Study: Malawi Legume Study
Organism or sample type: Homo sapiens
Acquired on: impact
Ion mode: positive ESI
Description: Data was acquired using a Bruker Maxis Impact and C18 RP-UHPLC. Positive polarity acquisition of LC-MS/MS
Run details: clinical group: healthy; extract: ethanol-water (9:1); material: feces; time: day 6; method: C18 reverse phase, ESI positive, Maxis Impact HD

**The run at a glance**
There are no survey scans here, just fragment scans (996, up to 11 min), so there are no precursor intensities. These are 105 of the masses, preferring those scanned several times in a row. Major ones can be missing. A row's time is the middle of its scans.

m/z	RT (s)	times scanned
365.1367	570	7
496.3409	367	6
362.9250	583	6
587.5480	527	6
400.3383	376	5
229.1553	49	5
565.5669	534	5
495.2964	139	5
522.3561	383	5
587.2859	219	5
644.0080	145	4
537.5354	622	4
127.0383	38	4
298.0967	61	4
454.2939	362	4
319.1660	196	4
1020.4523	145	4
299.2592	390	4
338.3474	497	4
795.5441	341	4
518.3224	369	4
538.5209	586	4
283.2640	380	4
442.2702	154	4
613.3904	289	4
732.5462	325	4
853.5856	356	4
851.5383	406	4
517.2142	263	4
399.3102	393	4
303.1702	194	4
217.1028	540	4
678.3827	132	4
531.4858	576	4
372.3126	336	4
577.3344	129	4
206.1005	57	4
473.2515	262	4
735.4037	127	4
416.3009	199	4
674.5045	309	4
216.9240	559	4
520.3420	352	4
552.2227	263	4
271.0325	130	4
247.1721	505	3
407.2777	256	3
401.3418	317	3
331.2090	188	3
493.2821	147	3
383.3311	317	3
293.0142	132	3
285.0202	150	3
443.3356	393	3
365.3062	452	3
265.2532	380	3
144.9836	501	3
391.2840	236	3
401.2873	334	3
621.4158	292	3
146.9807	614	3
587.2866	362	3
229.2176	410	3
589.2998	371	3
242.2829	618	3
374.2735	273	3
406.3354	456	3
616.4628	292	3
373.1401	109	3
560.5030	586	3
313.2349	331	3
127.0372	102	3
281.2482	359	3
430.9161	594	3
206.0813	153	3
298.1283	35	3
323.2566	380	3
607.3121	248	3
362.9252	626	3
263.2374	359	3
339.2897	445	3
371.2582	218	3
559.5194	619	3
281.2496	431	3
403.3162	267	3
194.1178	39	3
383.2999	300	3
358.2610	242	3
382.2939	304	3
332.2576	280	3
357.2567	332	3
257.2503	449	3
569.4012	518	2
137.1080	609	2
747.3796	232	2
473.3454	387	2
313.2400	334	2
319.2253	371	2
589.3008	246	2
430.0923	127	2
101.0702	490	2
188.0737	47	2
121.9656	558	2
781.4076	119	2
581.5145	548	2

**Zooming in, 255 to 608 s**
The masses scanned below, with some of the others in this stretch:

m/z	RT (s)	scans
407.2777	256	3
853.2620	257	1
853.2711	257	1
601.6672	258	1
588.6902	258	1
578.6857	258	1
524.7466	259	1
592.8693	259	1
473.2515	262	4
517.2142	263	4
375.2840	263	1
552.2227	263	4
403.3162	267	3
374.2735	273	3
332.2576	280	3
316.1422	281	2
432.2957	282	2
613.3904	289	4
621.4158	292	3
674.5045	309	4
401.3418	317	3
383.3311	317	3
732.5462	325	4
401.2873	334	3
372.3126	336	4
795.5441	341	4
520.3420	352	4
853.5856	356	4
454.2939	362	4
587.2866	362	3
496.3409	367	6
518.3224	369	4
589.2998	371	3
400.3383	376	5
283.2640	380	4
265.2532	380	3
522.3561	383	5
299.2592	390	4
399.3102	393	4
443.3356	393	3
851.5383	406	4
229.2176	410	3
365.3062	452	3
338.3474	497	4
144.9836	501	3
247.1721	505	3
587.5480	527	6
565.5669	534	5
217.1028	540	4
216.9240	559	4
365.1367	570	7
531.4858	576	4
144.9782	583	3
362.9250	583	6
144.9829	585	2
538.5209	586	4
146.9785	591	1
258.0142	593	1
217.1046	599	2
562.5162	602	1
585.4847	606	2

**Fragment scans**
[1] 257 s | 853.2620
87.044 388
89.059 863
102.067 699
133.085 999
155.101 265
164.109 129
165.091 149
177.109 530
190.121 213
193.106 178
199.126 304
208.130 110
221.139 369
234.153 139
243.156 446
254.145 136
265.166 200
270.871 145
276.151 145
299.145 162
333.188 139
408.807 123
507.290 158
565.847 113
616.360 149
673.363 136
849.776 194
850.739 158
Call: Small ions: 89.059 C4H9O2+, 87.044 C4H7O2+. Commonly read as 89.059 (polyethylene glycol unit), though other structures fit.

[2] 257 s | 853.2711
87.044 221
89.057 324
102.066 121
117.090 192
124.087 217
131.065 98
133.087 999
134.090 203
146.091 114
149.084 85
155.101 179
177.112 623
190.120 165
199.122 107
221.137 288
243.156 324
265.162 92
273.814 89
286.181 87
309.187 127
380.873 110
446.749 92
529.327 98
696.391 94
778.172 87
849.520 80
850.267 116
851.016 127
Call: Small ions: 102.066 C3H8N3O+, 87.044 C4H7O2+.

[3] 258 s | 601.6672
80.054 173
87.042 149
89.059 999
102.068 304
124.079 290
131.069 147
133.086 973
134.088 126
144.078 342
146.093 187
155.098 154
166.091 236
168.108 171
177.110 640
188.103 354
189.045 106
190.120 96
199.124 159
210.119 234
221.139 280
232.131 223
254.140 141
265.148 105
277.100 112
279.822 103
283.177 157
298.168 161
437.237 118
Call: Small ions: 89.059 C4H9O2+. Commonly read as 89.059 (polyethylene glycol unit), though other structures fit.

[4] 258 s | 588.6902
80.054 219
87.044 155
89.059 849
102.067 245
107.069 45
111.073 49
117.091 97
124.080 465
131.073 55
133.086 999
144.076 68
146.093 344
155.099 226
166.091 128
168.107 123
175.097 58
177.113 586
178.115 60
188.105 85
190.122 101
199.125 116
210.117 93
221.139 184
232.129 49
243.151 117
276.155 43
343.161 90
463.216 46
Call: Small ions: 89.059 C4H9O2+, 87.044 C4H7O2+. Commonly read as 89.059 (polyethylene glycol unit), though other structures fit.

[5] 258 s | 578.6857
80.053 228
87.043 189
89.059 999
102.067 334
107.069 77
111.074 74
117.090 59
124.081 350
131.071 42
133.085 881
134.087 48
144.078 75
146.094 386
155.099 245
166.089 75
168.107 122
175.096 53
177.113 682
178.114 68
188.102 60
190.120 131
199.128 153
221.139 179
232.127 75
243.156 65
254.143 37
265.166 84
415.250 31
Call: Small ions: 89.059 C4H9O2+, 87.043 C4H7O2+. Commonly read as 89.059 (polyethylene glycol unit), though other structures fit.

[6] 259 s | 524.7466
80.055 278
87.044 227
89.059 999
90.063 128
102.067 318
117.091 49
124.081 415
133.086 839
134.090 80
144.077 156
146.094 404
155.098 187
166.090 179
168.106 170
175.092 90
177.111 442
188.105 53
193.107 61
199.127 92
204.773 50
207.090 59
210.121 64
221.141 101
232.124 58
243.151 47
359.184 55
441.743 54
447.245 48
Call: Small ions: 89.059 C4H9O2+, 87.044 C4H7O2+. Commonly read as 89.059 (polyethylene glycol unit), though other structures fit.

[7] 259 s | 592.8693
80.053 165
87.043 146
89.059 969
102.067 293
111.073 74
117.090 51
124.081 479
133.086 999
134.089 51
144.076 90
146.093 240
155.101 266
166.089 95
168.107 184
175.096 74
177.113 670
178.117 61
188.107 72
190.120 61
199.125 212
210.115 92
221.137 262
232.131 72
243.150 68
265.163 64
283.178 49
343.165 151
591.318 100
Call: Small ions: 144.076 C5H10N3O2+, 89.059 C4H9O2+. Commonly read as 89.059 (polyethylene glycol unit), though other structures fit.

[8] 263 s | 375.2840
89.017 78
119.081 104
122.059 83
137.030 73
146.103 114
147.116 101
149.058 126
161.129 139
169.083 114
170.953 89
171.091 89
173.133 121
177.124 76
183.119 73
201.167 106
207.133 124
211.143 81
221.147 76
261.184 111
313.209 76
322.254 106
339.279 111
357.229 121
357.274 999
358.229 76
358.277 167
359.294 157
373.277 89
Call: Mass differences fit H2O to 357.274. Small ions: 173.133 C13H17+, 119.081 C4H11N2O2+. Tentative formulas, best first: C19H39N2O5+, score 0.40.

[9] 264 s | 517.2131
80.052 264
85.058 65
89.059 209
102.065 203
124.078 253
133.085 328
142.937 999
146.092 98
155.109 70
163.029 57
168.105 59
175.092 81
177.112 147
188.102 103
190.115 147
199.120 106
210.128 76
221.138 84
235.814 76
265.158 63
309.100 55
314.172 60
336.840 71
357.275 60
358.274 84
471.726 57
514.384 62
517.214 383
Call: Small ions: 89.059 C4H9O2+. Commonly read as 89.059 (polyethylene glycol unit), though other structures fit.

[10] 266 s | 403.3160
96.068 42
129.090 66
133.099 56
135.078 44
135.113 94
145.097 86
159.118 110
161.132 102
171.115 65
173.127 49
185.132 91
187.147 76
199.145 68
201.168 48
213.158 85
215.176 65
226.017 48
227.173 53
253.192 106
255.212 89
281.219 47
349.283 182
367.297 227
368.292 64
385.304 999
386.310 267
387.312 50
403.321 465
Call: Ion formula probably C21H43N2O5+. A better scan would help confirm this.
Peak assignments:
129.090: C7H13O2+
135.113: C5H15N2O2+
145.097: C6H13N2O2+
159.118: C12H15+
161.132: C12H17+
185.132: C14H17+
187.147: C14H19+
199.145: C10H19N2O2+
215.176: C11H23N2O2+ loss of C10H20O3
255.212: C19H27+
349.283: C21H37N2O2+ loss of 3 H2O
367.297: C21H39N2O3+ loss of 2 H2O
385.304: C21H41N2O4+ loss of H2O
403.321: C21H43N2O5+ (precursor)

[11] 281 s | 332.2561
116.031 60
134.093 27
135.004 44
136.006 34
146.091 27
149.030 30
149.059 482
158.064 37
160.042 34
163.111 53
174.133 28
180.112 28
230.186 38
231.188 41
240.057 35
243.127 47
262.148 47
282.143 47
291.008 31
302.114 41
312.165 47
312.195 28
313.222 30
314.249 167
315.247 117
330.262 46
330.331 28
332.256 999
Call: Ion formula probably C21H34NO2+. A better scan would help confirm this.
Peak assignments:
149.059: C9H9O2+ loss of C12H25N
163.111: C11H15O+ loss of C10H19NO
314.249: C21H32NO+ loss of H2O
332.256: C21H34NO2+ (precursor)

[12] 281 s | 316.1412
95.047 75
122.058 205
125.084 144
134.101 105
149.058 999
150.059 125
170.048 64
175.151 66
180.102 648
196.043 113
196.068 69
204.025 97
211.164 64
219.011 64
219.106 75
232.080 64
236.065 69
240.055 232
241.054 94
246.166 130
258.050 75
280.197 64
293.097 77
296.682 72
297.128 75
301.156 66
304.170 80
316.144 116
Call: Ion formula probably C15H18N5O3+.
Peak assignments:
180.102: C10H14NO2+ loss of C5H4N4O
316.144: C15H18N5O3+ (precursor)

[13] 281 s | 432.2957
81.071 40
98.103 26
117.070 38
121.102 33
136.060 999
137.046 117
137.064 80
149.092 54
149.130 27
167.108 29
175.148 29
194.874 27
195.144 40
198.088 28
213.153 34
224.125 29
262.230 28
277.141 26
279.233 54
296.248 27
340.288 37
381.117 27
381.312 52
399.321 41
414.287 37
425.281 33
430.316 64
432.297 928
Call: Ion C23H38N5O3+, likely [M+H]+ of C23H37N5O3; structure open. A better scan would help confirm this.
Peak assignments:
137.046: C5H5N4O+
149.092: C5H13N2O3+
279.233: C18H31O2+ loss of C5H7N5O
432.297: C23H38N5O3+ (precursor)
Possible structures for C23H37N5O3 [M+H]+ (probability):
10% O=C(O)CCCCCCCCCCCCCCCCC(=O)Nc1ncnc2nc[nH]c12 (in silico)
4% 10-(6-aminopurin-9-yl)-8-oxooctadecanoic acid, CCCCCCCCC(CC(=O)CCCCCCC(=O)O)n1cnc2c(N)ncnc21
86% none of these

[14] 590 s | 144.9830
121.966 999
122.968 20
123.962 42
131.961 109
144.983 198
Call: Likely inorganic or metal-containing ion.

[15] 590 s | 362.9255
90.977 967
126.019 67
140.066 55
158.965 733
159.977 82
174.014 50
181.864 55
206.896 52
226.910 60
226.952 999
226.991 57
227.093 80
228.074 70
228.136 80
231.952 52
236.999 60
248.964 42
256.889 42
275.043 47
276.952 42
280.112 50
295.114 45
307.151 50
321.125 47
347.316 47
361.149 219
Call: Likely salt cluster ion.

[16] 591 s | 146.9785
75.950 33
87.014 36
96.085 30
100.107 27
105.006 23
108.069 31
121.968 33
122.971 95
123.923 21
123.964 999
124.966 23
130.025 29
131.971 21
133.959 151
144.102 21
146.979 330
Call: Likely inorganic or metal-containing ion.

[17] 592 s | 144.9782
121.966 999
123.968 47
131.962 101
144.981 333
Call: Likely inorganic or metal-containing ion.

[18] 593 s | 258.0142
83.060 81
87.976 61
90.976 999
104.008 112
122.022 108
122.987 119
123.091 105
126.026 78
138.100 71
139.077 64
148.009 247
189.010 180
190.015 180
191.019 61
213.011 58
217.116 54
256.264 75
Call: Likely inorganic or metal-containing ion. A better scan would help confirm this.

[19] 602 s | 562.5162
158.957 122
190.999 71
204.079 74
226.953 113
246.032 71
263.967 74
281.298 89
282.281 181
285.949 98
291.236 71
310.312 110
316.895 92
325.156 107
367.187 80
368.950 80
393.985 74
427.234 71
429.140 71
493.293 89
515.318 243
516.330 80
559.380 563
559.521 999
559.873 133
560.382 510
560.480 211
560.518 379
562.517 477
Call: Ion formula probably C36H68NO3+. A better scan would help confirm this. Some main peaks are unassigned, so the spectrum may be mixed.

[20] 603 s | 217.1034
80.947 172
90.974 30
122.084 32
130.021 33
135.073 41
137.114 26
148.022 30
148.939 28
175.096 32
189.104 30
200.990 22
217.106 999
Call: Likely inorganic or metal-containing ion. A better scan would help confirm this.

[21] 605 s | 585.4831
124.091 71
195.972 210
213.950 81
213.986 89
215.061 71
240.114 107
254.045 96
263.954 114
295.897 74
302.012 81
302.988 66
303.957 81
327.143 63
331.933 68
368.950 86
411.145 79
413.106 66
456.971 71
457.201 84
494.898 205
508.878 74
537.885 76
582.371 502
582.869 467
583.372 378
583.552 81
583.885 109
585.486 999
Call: Ion formula probably C36H66NaO4+. A better scan would help confirm this. Some main peaks are unassigned, so the spectrum may be mixed.

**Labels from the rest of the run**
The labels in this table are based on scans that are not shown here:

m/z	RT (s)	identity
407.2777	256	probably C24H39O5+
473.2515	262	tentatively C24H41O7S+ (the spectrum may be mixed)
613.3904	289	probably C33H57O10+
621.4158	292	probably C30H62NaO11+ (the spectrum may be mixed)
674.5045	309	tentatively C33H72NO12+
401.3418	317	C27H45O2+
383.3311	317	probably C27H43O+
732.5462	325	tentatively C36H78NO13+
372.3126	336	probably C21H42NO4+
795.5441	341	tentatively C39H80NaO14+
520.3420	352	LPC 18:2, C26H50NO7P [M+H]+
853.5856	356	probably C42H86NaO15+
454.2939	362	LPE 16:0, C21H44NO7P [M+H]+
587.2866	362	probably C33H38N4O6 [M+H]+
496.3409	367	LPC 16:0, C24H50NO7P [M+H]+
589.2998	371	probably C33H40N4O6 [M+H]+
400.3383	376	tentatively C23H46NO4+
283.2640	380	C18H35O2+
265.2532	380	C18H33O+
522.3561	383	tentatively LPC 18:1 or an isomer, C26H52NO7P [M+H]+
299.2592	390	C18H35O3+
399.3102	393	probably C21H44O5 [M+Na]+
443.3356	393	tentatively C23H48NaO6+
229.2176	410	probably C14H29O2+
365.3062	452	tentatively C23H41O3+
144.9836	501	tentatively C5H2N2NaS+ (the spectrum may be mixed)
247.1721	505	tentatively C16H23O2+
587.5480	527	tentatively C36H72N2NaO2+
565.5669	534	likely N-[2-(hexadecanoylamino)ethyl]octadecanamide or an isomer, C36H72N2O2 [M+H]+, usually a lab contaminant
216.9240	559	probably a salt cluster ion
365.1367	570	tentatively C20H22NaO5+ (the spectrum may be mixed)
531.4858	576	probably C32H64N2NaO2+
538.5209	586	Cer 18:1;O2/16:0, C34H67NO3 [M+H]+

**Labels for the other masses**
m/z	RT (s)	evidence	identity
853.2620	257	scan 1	unknown
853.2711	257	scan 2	unknown
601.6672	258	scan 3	unknown
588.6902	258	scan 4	unknown
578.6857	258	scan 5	unknown
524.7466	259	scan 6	unknown
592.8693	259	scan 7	unknown
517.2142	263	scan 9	unknown
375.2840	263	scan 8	unknown
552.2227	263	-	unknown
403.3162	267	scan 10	tentatively C21H43N2O5+
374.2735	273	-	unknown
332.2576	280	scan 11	tentatively C21H34NO2+
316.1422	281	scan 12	tentatively C15H18N5O3+
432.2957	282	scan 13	probably C23H37N5O3 [M+H]+
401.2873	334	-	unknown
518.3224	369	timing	probably [M+Na]+ of the molecule that gives 496.3409 (LPC 16:0)
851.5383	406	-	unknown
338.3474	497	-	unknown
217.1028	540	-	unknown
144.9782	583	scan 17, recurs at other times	probably an inorganic or metal-containing ion (perhaps background, or a peak's tail)
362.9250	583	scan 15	probably a salt cluster ion
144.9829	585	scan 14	probably an inorganic or metal-containing ion
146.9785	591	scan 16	probably an inorganic or metal-containing ion
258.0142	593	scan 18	probably an inorganic or metal-containing ion
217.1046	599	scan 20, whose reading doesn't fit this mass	unknown
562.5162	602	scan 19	tentatively C36H68NO3+ (the spectrum may be mixed)
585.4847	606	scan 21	tentatively C36H66NaO4+ (the spectrum may be mixed)

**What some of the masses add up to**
- At 367 s, 2 masses probably come from one molecule, LPC 16:0 (C24H50NO7P): 496.3409 [M+H]+ and 518.3224 [M+Na]+.